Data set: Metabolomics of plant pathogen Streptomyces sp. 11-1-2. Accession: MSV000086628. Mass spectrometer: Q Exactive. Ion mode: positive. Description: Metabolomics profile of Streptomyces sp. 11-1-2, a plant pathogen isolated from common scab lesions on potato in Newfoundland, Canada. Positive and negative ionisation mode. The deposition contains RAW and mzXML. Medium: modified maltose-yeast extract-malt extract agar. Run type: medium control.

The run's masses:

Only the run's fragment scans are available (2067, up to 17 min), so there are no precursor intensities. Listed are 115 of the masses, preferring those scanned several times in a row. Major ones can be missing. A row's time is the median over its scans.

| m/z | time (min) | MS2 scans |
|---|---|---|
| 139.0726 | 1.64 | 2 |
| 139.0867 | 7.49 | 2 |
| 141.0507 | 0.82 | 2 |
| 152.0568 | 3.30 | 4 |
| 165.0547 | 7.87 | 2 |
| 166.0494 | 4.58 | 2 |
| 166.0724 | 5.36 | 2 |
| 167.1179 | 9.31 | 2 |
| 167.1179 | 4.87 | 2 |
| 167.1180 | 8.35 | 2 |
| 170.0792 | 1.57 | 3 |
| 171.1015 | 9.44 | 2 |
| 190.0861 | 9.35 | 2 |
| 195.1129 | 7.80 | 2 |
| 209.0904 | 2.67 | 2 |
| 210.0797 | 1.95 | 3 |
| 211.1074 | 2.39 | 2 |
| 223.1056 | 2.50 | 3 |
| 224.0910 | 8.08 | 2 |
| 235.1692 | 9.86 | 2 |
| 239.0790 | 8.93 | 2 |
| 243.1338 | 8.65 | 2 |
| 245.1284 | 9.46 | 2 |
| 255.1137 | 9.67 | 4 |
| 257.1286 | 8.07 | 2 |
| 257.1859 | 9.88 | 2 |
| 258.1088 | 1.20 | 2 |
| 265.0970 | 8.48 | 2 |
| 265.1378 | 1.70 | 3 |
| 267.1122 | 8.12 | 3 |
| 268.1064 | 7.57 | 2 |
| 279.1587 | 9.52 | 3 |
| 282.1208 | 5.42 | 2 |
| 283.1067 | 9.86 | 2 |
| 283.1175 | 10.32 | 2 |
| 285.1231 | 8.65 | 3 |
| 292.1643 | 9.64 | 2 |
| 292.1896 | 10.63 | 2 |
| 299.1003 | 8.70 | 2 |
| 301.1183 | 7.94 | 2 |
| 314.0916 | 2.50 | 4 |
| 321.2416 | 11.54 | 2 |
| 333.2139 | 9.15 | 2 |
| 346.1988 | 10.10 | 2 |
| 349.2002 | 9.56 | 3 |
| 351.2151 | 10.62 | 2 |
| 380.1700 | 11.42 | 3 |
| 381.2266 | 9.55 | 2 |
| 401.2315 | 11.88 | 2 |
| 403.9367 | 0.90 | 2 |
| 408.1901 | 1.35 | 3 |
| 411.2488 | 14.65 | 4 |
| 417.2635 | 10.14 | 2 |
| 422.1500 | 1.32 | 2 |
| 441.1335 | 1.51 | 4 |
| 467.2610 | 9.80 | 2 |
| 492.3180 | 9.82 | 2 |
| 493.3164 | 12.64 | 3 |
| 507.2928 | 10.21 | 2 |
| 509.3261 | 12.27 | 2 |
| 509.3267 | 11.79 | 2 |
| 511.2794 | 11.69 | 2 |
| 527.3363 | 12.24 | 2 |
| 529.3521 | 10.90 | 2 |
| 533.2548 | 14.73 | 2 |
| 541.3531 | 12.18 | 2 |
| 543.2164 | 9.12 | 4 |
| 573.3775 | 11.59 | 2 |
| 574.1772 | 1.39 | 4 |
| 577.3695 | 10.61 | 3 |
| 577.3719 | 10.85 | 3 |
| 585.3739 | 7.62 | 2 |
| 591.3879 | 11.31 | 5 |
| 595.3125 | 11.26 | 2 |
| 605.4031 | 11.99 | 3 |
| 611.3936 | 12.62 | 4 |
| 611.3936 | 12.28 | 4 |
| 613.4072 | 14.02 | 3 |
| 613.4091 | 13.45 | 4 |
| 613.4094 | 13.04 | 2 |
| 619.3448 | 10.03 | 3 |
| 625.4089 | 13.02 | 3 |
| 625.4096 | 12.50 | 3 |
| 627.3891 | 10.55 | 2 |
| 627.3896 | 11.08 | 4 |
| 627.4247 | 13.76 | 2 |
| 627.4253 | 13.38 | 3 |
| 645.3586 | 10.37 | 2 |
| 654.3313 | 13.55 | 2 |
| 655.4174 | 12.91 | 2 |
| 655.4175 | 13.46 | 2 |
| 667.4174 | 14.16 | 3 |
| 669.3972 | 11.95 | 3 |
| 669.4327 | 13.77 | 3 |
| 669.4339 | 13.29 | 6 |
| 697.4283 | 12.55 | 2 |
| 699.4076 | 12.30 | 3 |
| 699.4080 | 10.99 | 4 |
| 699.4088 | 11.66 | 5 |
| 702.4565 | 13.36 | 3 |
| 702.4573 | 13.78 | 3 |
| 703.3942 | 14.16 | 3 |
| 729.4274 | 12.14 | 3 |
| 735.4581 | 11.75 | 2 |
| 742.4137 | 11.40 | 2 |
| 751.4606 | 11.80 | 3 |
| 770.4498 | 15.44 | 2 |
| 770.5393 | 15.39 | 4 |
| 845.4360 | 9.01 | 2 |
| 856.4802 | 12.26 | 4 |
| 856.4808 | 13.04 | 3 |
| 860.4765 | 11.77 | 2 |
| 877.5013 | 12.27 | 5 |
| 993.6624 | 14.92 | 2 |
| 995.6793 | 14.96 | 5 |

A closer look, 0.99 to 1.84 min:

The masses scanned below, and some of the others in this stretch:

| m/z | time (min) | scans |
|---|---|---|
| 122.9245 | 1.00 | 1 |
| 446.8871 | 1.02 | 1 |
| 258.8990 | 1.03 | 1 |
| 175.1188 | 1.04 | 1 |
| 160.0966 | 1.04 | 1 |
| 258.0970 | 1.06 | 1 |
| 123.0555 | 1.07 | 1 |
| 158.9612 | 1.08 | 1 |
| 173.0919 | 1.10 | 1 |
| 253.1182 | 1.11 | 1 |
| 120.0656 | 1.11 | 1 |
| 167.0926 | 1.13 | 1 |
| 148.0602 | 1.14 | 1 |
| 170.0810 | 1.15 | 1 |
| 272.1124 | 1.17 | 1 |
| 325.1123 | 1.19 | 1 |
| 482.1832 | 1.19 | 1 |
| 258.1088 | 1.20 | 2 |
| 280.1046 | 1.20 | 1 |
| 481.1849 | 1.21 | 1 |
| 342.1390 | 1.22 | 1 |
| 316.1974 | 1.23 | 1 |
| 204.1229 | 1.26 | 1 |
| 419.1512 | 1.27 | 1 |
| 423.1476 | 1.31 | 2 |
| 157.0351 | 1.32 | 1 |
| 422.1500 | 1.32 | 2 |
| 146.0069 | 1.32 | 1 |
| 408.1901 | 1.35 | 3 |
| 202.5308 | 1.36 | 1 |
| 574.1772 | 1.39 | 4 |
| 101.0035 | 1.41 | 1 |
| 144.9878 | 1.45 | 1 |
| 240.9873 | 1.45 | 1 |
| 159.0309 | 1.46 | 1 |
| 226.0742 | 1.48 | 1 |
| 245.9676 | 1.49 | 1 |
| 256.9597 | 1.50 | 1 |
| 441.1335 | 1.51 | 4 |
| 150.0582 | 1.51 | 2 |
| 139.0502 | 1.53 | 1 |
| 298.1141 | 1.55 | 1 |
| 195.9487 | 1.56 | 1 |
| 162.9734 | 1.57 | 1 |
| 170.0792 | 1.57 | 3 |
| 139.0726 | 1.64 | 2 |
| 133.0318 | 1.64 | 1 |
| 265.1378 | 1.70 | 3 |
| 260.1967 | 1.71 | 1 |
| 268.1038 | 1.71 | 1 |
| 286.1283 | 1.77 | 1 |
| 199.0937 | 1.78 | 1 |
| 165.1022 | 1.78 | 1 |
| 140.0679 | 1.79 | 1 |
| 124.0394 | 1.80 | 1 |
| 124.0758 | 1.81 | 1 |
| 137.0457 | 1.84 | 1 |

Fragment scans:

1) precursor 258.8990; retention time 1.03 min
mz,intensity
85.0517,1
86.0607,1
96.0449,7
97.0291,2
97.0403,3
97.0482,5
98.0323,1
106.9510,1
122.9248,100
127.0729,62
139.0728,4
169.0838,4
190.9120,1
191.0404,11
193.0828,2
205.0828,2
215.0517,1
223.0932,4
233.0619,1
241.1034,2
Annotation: Probably not a sample metabolite as such: salt cluster ion, C3H3O6Na2K2+.

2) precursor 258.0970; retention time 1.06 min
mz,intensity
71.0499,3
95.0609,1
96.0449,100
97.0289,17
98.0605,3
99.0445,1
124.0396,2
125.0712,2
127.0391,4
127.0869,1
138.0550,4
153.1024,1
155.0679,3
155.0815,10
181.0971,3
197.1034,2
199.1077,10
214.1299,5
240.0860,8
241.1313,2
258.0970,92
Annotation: Best ion formula, uncertain: C11H16NO6+.
Peaks:
- 258.0970 = precursor
- 138.0550 = C7H8NO2+
- 97.0289 = C5H5O2+
- 96.0449 = C5H6NO+

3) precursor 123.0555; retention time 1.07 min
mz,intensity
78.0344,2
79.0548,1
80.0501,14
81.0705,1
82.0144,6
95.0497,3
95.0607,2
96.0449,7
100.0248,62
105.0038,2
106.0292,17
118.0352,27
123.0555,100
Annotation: Composition C6H7N2O+; not identified further.

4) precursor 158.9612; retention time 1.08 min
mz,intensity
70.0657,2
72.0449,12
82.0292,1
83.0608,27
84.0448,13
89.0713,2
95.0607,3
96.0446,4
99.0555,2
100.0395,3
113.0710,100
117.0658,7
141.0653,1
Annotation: No annotation.

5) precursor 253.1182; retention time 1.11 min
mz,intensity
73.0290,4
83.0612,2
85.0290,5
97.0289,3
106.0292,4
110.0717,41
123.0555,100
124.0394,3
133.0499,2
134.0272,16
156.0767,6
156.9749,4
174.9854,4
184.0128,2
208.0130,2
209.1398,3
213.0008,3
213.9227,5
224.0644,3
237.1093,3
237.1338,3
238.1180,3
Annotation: C12H17N2O4+; most likely C12H17N2O4 as [M]+. No structure assigned.
Peaks:
- 123.0555 = C6H7N2O+
- 85.0290 = C4H5O2+

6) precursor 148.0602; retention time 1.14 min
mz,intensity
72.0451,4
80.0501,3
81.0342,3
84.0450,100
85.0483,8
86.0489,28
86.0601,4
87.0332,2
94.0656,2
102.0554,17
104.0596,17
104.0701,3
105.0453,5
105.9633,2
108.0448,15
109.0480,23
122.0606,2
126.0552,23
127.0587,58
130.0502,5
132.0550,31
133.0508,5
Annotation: C5H10NO4+; most likely C5H9NO4 as [M+H]+. No structure assigned. Some main peaks are unassigned, so the spectrum may be mixed.

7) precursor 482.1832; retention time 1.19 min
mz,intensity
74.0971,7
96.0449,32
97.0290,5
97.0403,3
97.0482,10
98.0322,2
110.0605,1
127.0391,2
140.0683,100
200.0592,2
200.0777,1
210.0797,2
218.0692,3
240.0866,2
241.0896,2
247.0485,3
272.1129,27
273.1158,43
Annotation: By mass alone: 97.0290 C5H5O2+, 96.0449 C5H6NO+, 74.0971 C4H12N+.

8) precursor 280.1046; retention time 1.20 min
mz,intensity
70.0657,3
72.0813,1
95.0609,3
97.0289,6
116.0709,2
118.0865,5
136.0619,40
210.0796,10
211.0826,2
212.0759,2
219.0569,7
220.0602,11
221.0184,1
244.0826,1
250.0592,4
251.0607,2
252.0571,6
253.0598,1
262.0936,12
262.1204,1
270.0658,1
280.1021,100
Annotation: Losses from the precursor: H2O to 262.0936. Tentative formulas, best first: C11H14N5O4+ 0.65. If right, neutral C11H13N5O4, [M+H]+. Under C11H14N5O4+: assigned ions: 262.0936 C11H12N5O3+, 136.0619 C5H6N5+, 116.0709 C5H10NO2+, 97.0289 C5H5O2+, 95.0609 C5H7N2+, 70.0657 C4H8N+.

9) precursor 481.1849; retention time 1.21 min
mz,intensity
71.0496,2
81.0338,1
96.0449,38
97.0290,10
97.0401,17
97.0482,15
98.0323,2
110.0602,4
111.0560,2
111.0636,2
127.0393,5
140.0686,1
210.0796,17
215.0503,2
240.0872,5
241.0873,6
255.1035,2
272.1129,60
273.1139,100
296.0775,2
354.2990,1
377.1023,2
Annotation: By mass alone: 97.0401 C4H5N2O+, 97.0290 C5H5O2+, 96.0449 C5H6NO+.

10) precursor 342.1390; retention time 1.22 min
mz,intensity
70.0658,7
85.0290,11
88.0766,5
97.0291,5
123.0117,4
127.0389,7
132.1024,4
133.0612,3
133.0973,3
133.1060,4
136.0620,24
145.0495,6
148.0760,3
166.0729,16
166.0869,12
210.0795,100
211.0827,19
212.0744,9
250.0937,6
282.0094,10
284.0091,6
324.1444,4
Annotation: Composition C12H24NO10+; not identified further. A better scan would help confirm this. Some main peaks are unassigned, so the spectrum may be mixed.

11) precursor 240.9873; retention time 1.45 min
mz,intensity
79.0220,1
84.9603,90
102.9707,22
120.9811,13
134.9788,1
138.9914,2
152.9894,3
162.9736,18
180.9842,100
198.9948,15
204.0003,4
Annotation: Reads as inorganic or metal-containing ion.

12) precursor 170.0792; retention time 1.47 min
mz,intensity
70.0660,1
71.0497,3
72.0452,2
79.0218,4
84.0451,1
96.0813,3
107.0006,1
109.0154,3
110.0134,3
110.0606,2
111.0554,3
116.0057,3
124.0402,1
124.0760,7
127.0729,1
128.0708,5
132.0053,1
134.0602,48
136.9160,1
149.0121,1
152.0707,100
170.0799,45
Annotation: Best ion formula, uncertain: C6H13NNaO3+. This ion alone may not settle the call.

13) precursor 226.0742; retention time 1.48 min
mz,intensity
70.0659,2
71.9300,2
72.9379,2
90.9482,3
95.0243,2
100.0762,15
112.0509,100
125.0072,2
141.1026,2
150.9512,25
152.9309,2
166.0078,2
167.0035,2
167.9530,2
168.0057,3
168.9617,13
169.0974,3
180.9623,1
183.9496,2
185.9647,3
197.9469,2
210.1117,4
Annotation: By mass alone: 112.0509 C4H6N3O+, 100.0762 C5H10NO+.

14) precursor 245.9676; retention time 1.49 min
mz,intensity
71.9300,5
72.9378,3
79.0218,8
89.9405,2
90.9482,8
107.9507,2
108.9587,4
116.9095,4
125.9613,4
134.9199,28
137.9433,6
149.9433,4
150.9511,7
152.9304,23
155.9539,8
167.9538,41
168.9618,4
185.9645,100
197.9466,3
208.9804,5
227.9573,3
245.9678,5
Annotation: Reads as inorganic or metal-containing ion.

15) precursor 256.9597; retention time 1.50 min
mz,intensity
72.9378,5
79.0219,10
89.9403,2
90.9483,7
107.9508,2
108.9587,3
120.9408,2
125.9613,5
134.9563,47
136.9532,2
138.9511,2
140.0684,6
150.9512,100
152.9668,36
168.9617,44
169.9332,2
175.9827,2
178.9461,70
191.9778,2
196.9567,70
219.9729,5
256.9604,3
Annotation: Reads as inorganic or metal-containing ion.

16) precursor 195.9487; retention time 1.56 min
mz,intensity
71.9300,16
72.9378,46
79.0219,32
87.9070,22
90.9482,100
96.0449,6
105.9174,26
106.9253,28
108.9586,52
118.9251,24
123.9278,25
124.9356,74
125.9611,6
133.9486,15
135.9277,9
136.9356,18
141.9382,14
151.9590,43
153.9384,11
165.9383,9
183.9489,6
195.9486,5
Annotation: Reads as inorganic or metal-containing ion.

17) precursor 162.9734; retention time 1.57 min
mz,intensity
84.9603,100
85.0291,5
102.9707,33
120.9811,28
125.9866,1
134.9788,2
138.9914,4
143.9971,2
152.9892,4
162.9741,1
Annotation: Reads as inorganic or metal-containing ion.

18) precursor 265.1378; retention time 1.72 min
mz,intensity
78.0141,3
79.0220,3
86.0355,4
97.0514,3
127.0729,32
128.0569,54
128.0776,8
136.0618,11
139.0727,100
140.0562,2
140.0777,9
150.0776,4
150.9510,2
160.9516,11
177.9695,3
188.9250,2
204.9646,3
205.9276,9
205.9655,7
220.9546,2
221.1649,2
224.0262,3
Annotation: [M+H]+ of C7H12N12; best candidate, uncertain: Nc1nc(N)nc(NCNc2nc(N)nc(N)n2)n1.
Chance of each structure for C7H12N12 [M+H]+:
- Nc1nc(N)nc(NCNc2nc(N)nc(N)n2)n1 60%
- none of these 40%

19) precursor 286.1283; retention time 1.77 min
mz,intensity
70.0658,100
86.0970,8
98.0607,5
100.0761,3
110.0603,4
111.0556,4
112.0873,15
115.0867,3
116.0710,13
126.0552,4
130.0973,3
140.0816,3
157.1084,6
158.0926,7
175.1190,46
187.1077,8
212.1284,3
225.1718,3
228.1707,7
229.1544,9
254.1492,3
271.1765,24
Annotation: Best ion formula, uncertain: C13H20NO6+. The call may need more than this one scan.
Peaks:
- 116.0710 = C5H10NO2+
- 110.0603 = C6H8NO+
- 98.0607 = C5H8NO+
- 86.0970 = C5H12N+
- 70.0658 = C4H8N+

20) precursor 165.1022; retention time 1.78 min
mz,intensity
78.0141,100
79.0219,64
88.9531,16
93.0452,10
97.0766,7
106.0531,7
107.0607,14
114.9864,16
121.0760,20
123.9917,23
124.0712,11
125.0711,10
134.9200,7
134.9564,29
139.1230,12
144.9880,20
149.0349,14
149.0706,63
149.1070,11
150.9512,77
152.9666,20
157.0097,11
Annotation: Best ion formula, uncertain: C9H13N2O+. Some main peaks are unassigned, so the spectrum may be mixed.

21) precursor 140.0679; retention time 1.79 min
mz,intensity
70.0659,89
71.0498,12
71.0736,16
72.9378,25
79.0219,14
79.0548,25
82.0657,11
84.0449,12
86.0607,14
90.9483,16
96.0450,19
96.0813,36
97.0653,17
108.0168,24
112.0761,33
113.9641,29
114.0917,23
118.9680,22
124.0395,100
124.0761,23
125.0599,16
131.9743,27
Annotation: By mass alone: 96.0450 C5H6NO+, 86.0607 C4H8NO+, 84.0449 C4H6NO+, 79.0548 C6H7+, 71.0498 C4H7O+.

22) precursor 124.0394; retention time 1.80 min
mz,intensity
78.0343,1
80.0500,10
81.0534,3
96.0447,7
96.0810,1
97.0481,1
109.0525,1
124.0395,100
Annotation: Tentatively nicotinic acid, O=C(O)c1cccnc1 or a related isomer (C6H5NO2, [M+H]+). Class: Pyridines and derivatives.
Chance of each structure for C6H5NO2 [M+H]+:
- nicotinic acid, O=C(O)c1cccnc1 43%
- none of these 57%
Peaks:
- 124.0395 = precursor
- 96.0447 = C5H6NO+ (loss of CO)
- 80.0500 = C5H6N+ (loss of CO2)
- 78.0343 = C5H4N+ (loss of CH2O2)

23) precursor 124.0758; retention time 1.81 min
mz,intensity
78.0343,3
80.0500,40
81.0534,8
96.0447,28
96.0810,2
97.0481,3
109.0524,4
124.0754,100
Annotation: C7H10NO+; most likely C7H9NO as [M+H]+. No structure assigned.
Peaks:
- 124.0754 = precursor
- 109.0524 = C6H7NO+•
- 96.0810 = C6H10N+ (loss of CO)
- 96.0447 = C5H6NO+ (loss of C2H4)
- 80.0500 = C5H6N+ (loss of C2H4O)
- 78.0343 = C5H4N+ (loss of C2H6O)

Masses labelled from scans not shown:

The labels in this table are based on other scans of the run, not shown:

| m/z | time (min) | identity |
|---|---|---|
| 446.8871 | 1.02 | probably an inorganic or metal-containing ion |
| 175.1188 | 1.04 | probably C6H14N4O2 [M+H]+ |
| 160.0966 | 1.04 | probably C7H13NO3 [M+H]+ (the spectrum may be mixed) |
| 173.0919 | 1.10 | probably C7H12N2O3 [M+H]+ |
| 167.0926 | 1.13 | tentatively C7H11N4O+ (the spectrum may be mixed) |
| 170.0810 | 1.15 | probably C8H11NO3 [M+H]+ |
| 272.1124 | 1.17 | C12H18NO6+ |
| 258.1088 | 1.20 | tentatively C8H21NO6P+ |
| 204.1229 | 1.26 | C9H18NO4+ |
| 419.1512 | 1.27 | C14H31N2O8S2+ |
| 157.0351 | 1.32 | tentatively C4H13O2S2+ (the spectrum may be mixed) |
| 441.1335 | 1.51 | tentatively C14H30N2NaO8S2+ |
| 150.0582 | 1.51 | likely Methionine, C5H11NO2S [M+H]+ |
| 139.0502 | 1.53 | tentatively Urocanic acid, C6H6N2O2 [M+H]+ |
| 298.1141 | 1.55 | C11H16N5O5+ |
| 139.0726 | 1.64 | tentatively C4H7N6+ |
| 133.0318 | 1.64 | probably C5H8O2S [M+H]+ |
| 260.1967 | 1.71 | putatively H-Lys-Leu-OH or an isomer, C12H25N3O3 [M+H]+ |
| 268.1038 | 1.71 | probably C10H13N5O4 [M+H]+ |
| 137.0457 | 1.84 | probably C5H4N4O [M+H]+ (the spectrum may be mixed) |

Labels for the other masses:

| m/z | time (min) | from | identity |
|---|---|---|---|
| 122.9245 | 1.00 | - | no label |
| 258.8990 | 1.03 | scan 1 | probably a salt cluster ion |
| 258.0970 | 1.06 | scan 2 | tentatively C11H16NO6+ |
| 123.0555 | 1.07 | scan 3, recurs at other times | probably C6H7N2O+ (perhaps background, or a peak's tail) |
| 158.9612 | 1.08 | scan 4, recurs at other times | no label (perhaps background, or a peak's tail) |
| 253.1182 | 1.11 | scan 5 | probably C12H17N2O4 [M]+ |
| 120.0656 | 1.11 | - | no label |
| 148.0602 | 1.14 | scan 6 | probably C5H9NO4 [M+H]+ (the spectrum may be mixed) |
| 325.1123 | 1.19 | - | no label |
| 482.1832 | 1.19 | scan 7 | no label |
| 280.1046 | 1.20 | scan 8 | no label |
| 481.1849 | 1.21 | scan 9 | no label |
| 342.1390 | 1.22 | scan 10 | probably C12H24NO10+ (the spectrum may be mixed) |
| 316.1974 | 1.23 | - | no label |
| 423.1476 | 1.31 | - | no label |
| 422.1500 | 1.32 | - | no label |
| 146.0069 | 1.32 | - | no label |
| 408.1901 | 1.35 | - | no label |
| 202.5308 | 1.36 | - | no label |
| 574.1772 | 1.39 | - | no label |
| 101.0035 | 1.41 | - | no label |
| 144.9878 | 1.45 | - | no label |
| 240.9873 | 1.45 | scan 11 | probably an inorganic or metal-containing ion |
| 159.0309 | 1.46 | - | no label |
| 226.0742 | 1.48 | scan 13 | no label |
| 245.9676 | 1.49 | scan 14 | probably an inorganic or metal-containing ion |
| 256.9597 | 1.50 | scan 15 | probably an inorganic or metal-containing ion |
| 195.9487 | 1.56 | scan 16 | probably an inorganic or metal-containing ion |
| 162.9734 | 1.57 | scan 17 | probably an inorganic or metal-containing ion |
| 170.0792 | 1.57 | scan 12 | tentatively C6H13NNaO3+ |
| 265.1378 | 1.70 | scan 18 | tentatively Nc1nc(N)nc(NCNc2nc(N)nc(N)n2)n1, C7H12N12 [M+H]+, usually a lab contaminant |
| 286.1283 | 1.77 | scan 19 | tentatively C13H20NO6+ |
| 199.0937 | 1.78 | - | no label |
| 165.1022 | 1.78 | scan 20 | tentatively C9H13N2O+ (the spectrum may be mixed) |
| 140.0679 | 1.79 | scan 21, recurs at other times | no label (perhaps background, or a peak's tail) |
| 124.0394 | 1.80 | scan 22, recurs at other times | tentatively nicotinic acid or an isomer, C6H5NO2 [M+H]+ (perhaps background, or a peak's tail) |
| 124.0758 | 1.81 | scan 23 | probably C7H9NO [M+H]+ |